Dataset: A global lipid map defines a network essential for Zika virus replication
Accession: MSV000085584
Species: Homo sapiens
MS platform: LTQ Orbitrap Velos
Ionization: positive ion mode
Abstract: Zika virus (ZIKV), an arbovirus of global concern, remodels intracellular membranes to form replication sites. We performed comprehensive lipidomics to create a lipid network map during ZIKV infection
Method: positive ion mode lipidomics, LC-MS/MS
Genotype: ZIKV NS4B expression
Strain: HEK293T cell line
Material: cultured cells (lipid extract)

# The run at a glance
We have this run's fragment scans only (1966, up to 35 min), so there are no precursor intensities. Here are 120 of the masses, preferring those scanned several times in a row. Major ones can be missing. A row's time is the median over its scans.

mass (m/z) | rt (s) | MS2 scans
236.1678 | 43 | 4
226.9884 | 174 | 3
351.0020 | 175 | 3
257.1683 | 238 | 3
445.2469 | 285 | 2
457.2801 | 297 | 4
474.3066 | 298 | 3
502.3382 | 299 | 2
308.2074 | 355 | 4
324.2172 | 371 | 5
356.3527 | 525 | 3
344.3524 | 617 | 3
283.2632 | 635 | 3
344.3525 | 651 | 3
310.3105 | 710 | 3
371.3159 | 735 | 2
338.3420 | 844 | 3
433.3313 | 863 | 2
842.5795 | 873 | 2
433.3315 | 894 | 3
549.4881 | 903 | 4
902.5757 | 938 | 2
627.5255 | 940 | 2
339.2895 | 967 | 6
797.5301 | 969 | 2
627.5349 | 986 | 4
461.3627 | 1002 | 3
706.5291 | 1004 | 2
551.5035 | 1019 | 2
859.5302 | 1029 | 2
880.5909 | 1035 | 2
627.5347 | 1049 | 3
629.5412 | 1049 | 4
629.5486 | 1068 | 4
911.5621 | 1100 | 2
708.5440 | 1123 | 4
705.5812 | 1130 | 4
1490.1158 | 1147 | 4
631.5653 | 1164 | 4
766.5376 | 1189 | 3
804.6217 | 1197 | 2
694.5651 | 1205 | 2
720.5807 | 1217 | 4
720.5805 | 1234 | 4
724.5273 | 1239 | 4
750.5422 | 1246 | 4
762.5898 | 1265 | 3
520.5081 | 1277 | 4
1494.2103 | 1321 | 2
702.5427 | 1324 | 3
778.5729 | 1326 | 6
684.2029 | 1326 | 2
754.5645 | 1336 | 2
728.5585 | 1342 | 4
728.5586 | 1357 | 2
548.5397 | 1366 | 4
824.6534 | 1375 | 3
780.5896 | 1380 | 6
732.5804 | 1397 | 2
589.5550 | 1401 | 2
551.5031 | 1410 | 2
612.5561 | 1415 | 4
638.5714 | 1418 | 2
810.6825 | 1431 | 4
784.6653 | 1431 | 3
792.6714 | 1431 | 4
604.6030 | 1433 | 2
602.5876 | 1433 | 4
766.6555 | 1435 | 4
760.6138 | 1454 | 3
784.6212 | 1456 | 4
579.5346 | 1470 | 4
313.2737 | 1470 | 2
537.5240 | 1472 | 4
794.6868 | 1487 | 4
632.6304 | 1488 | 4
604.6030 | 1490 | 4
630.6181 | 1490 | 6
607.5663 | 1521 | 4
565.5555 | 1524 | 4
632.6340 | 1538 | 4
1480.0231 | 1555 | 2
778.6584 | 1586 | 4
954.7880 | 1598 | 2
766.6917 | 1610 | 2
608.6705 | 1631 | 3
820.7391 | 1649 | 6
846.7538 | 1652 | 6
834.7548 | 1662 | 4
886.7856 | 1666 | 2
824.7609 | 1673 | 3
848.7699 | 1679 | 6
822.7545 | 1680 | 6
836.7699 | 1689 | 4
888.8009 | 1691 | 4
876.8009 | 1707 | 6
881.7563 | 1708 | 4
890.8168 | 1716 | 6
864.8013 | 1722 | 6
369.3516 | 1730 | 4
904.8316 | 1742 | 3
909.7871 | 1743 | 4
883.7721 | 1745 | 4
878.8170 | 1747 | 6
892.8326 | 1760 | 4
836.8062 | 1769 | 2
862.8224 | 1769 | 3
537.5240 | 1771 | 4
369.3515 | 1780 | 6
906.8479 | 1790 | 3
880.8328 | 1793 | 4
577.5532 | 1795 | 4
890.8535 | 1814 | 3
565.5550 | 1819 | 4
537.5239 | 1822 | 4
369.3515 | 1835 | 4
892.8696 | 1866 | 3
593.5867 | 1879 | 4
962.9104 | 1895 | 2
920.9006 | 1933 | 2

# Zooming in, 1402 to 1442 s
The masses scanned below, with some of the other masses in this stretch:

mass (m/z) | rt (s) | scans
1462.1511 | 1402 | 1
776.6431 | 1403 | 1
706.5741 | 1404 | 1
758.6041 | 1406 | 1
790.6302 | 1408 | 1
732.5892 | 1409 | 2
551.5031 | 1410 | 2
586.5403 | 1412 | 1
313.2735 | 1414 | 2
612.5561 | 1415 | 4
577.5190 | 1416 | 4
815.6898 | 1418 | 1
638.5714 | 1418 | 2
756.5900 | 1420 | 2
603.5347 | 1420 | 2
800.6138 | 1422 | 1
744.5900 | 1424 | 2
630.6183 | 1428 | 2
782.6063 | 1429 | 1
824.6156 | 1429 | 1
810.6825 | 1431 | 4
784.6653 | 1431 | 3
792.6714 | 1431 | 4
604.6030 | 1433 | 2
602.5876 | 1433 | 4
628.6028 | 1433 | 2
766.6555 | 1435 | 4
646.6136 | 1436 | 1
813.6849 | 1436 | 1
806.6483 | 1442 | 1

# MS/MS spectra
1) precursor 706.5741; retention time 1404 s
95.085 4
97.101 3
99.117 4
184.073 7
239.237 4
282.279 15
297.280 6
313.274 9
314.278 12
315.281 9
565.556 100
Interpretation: Composition C39H81NO7P+; not identified further. Likely class: Glycerophospholipids.
Annotated peaks: 565.556 C37H73O3+ (loss of C2H8NO4P); 313.274 C19H37O3+; 297.280 C19H37O2+; 282.279 C18H36NO+; 239.237 C16H31O+; 184.073 C5H15NO4P+

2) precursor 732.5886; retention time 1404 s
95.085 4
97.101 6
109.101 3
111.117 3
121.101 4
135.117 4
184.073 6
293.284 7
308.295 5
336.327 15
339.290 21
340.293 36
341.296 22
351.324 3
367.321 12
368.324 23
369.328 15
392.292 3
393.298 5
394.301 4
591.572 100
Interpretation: Ion formula probably C41H83NO7P+. Likely class: Glycerophospholipids.
Annotated peaks: 591.572 C39H75O3+ (loss of C2H8NO4P); 367.321 C23H43O3+; 339.290 C21H39O3+; 336.327 C22H42NO+; 308.295 C20H38NO+; 293.284 C20H37O+; 184.073 C5H15NO4P+; 135.117 C10H15+; 97.101 C7H13+; 95.085 C7H11+

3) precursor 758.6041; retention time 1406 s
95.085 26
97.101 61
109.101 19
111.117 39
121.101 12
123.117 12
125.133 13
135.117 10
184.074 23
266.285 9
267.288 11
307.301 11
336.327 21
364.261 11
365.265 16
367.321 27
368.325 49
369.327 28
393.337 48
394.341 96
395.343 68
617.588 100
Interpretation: Ion formula probably C43H85NO7P+. This scan alone may not settle the call.
Annotated peaks: 617.588 C41H77O3+ (loss of C2H8NO4P); 393.337 C25H45O3+; 367.321 C23H43O3+; 364.261 C18H39NO4P+; 336.327 C22H42NO+; 307.301 C21H39O+; 266.285 C18H36N+; 184.074 C5H15NO4P+; 135.117 C10H15+; 125.133 C9H17+; 123.117 C9H15+; 121.101 C9H13+; 111.117 C8H15+; 109.101 C8H13+; 97.101 C7H13+; 95.085 C7H11+

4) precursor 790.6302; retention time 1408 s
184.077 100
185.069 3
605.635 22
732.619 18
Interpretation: Composition C44H89NO8P+; not identified further.

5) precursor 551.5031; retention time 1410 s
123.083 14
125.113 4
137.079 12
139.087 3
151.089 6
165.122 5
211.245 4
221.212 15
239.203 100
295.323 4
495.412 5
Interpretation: Ion formula probably C35H67O4+. This scan alone may not settle the call.

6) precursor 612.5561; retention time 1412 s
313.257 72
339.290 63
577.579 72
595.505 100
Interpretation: Ion formula probably C37H74NO5+. Some main peaks are unassigned, so the spectrum may be mixed.

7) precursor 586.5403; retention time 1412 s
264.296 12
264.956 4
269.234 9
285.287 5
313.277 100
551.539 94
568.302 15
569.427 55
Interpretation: Ion formula probably C35H72NO5+. This scan alone may not settle the call. Some main peaks are unassigned, so the spectrum may be mixed.

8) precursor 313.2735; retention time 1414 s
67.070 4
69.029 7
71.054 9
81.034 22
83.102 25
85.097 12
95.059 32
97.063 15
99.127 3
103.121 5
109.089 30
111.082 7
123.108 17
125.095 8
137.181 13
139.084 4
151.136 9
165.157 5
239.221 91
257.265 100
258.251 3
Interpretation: Composition C19H37O3+; not identified further. This scan alone may not settle the call. Some main peaks are unassigned, so the spectrum may be mixed.

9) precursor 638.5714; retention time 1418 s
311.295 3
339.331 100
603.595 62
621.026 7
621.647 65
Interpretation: Ion formula probably C39H76NO5+. Some main peaks are unassigned, so the spectrum may be mixed.

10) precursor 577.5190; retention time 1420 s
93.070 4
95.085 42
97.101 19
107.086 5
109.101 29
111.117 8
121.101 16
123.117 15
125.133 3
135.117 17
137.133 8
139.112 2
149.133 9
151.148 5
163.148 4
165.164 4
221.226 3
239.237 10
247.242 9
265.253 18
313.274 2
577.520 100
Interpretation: Composition C37H69O4+; not identified further. Likely class: Glycerolipids.
Annotated peaks: 577.520 precursor; 313.274 C19H37O3+; 265.253 C18H33O+; 247.242 C18H31+; 239.237 C16H31O+; 221.226 C16H29+; 165.164 C12H21+; 163.148 C12H19+; 151.148 C11H19+; 149.133 C11H17+; 139.112 C9H15O+; 137.133 C10H17+; 135.117 C10H15+; 125.133 C9H17+; 123.117 C9H15+; 121.101 C9H13+; 111.117 C8H15+; 109.101 C8H13+; 107.086 C8H11+; 97.101 C7H13+; 95.085 C7H11+; 93.070 C7H9+

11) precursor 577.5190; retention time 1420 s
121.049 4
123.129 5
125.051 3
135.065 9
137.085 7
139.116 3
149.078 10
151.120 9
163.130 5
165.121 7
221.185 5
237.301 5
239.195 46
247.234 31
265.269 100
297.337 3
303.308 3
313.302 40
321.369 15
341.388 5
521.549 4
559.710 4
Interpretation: Composition C37H69O4+; not identified further. This scan alone may not settle the call. Some main peaks are unassigned, so the spectrum may be mixed.

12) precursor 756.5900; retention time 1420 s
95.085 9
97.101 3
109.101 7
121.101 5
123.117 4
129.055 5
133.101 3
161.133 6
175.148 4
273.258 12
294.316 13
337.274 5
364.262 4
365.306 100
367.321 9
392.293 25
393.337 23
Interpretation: Composition C43H83NO7P+; not identified further. Likely class: Glycerophospholipids.
Annotated peaks: 393.337 C25H45O3+; 392.293 C20H43NO4P+; 367.321 C23H43O3+; 365.306 C23H41O3+; 337.274 C21H37O3+; 294.316 C20H40N+; 273.258 C20H33+; 161.133 C12H17+; 129.055 C6H9O3+; 121.101 C9H13+; 109.101 C8H13+; 95.085 C7H11+

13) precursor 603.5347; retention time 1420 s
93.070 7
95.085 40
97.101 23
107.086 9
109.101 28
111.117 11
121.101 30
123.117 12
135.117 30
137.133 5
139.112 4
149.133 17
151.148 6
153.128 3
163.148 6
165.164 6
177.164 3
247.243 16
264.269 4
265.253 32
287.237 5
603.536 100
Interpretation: Composition C39H71O4+; not identified further. Likely class: Glycerolipids.
Annotated peaks: 603.536 precursor; 287.237 C20H31O+; 265.253 C18H33O+; 247.243 C18H31+; 177.164 C13H21+; 165.164 C12H21+; 163.148 C12H19+; 153.128 C10H17O+; 151.148 C11H19+; 149.133 C11H17+; 139.112 C9H15O+; 137.133 C10H17+; 135.117 C10H15+; 123.117 C9H15+; 121.101 C9H13+; 111.117 C8H15+; 109.101 C8H13+; 107.086 C8H11+; 97.101 C7H13+; 95.085 C7H11+; 93.070 C7H9+

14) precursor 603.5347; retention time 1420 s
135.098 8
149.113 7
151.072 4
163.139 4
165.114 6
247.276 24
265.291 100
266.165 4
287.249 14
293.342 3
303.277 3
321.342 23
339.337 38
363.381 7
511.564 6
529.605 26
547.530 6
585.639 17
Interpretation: Ion formula probably C39H71O4+.

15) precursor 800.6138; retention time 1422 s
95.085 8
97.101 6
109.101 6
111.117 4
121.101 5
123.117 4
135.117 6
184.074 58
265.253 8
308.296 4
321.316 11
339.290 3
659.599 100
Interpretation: Composition C45H87NO8P+; not identified further. Likely class: Glycerophospholipids.
Annotated peaks: 659.599 C43H79O4+ (loss of C2H8NO4P); 321.316 C22H41O+; 308.296 C20H38NO+; 265.253 C18H33O+; 184.074 C5H15NO4P+; 135.117 C10H15+; 123.117 C9H15+; 121.101 C9H13+; 109.101 C8H13+; 97.101 C7H13+; 95.085 C7H11+

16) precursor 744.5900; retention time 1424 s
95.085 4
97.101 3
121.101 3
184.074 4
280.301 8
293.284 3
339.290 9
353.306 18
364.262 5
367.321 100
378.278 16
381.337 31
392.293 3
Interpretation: Likely formula C42H82NO7P ([M+H]+, ion C42H83NO7P+). Likely class: Glycerophospholipids.
Annotated peaks: 381.337 C24H45O3+; 378.278 C19H41NO4P+; 367.321 C23H43O3+; 364.262 C18H39NO4P+; 353.306 C22H41O3+; 339.290 C21H39O3+; 280.301 C19H38N+

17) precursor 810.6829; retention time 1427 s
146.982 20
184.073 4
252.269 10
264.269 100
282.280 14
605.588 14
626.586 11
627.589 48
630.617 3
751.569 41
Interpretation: hexosylceramide; HexCer 18:1;O2/24:1; C48H91NO8; [M+H]+. Double-bond positions are not determined.
Annotated peaks: 605.588 C40H77O3+; 282.280 C18H36NO+; 264.269 C18H34N+; 252.269 C17H34N+

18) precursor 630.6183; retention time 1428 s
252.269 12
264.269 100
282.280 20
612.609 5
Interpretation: Lipid: Cer 18:1;O2/24:1 (C42H81NO3, [M+H-H2O]+).
Annotated peaks: 612.609 C42H78NO+ (loss of H2O); 282.280 C18H36NO+; 264.269 C18H34N+; 252.269 C17H34N+

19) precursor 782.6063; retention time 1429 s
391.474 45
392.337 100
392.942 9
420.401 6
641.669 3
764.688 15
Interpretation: Ion formula probably C45H85NO7P+. This scan alone may not settle the call.

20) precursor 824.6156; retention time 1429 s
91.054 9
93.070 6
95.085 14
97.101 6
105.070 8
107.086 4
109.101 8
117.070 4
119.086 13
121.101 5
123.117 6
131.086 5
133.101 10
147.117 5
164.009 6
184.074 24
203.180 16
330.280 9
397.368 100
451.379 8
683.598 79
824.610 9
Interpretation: Composition C47H87NO8P+; not identified further. Likely class: Glycerophospholipids.
Annotated peaks: 824.610 precursor; 683.598 C45H79O4+ (loss of C2H8NO4P); 451.379 C28H51O4+; 397.368 C25H49O3+; 330.280 C22H36NO+; 203.180 C15H23+; 184.074 C5H15NO4P+; 147.117 C11H15+; 133.101 C10H13+; 131.086 C10H11+; 123.117 C9H15+; 121.101 C9H13+; 119.086 C9H11+; 117.070 C9H9+; 109.101 C8H13+; 107.086 C8H11+; 105.070 C8H9+; 97.101 C7H13+; 95.085 C7H11+; 93.070 C7H9+; 91.054 C7H7+

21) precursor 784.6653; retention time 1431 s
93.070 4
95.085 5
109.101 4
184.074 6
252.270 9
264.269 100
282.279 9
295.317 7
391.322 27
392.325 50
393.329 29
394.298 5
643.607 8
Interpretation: hexosylceramide; HexCer 18:1;O2/22:0; C46H89NO8; [M+H]+.
Annotated peaks: 391.322 C25H43O3+; 282.279 C18H36NO+; 264.269 C18H34N+; 252.270 C17H34N+; 95.085 C7H11+; 93.070 C7H9+

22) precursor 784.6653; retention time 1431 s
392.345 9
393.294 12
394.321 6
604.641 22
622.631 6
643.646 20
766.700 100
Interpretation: Ion formula probably C46H90NO8+. This scan alone may not settle the call. Some main peaks are unassigned, so the spectrum may be mixed.

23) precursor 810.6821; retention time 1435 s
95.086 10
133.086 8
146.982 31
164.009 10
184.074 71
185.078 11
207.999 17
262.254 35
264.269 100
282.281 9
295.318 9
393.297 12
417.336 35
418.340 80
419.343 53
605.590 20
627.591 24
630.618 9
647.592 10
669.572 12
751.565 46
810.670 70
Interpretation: Lipid: HexCer 42:2;O2 (C48H91NO8, [M+H]+).
Annotated peaks: 630.618 C42H80NO2+ (loss of C6H12O6); 627.591 C39H79O5+ (loss of C9H13NO3); 605.590 C40H77O3+; 417.336 C27H45O3+; 264.269 C18H34N+; 262.254 C18H32N+; 95.086 C7H11+

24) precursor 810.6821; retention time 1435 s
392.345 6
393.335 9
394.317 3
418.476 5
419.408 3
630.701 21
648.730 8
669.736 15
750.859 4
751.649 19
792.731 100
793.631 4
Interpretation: Composition C48H92NO8+; not identified further. This scan alone may not settle the call. Some main peaks are unassigned, so the spectrum may be mixed.

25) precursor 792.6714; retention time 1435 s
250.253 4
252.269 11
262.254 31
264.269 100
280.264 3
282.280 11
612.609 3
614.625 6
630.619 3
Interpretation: Likely the lipid HexCer 42:2;O2 (C48H91NO8, [M+H-H2O]+).
Annotated peaks: 614.625 C42H80NO+ (loss of C6H10O6); 282.280 C18H36NO+; 264.269 C18H34N+; 262.254 C18H32N+; 252.269 C17H34N+

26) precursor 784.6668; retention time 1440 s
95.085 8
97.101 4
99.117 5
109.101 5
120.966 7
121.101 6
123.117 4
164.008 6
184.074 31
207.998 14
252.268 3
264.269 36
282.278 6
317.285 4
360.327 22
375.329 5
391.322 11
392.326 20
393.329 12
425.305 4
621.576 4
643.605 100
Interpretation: Level 3: HexCer 18:1;O2/22:0 | C46H89NO8 | [M+H]+.
Annotated peaks: 643.605 C43H79O3+; 391.322 C25H43O3+; 360.327 C24H42NO+; 264.269 C18H34N+; 123.117 C9H15+; 121.101 C9H13+; 109.101 C8H13+; 99.117 C7H15+; 97.101 C7H13+; 95.085 C7H11+

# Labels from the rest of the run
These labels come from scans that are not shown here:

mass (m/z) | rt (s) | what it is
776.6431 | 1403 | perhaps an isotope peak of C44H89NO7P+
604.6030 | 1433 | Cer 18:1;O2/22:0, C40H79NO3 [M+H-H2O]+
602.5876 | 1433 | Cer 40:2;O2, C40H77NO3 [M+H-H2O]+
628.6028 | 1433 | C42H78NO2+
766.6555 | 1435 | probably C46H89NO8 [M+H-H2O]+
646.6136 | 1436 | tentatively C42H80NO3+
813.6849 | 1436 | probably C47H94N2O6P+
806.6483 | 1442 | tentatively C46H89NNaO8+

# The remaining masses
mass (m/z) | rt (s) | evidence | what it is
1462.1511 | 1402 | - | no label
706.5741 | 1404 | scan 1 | C39H81NO7P+
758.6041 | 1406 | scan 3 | tentatively C43H85NO7P+
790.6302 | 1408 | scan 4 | probably C44H89NO8P+
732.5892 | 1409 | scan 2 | tentatively C41H83NO7P+
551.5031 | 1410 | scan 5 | tentatively C35H67O4+
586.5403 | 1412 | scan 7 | tentatively C35H72NO5+ (the spectrum may be mixed)
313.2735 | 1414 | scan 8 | probably C19H37O3+ (the spectrum may be mixed)
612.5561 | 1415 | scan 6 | tentatively C37H74NO5+ (the spectrum may be mixed)
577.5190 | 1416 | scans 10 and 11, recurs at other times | C37H69O4+ (perhaps background, or a peak's tail)
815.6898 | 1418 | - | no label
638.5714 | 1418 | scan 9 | tentatively C39H76NO5+ (the spectrum may be mixed)
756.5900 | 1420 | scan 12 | C43H83NO7P+
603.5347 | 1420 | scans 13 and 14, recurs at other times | C39H71O4+ (perhaps background, or a peak's tail)
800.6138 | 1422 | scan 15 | C45H87NO8P+
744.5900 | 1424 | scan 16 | probably C42H82NO7P [M+H]+
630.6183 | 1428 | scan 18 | Cer 18:1;O2/24:1, C42H81NO3 [M+H-H2O]+
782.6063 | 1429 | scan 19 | tentatively C45H85NO7P+
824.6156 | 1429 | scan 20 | C47H87NO8P+
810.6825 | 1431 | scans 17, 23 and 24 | HexCer 18:1;O2/24:1, C48H91NO8 [M+H]+
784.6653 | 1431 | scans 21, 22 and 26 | HexCer 18:1;O2/22:0, C46H89NO8 [M+H]+
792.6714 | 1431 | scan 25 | likely HexCer 42:2;O2, C48H91NO8 [M+H-H2O]+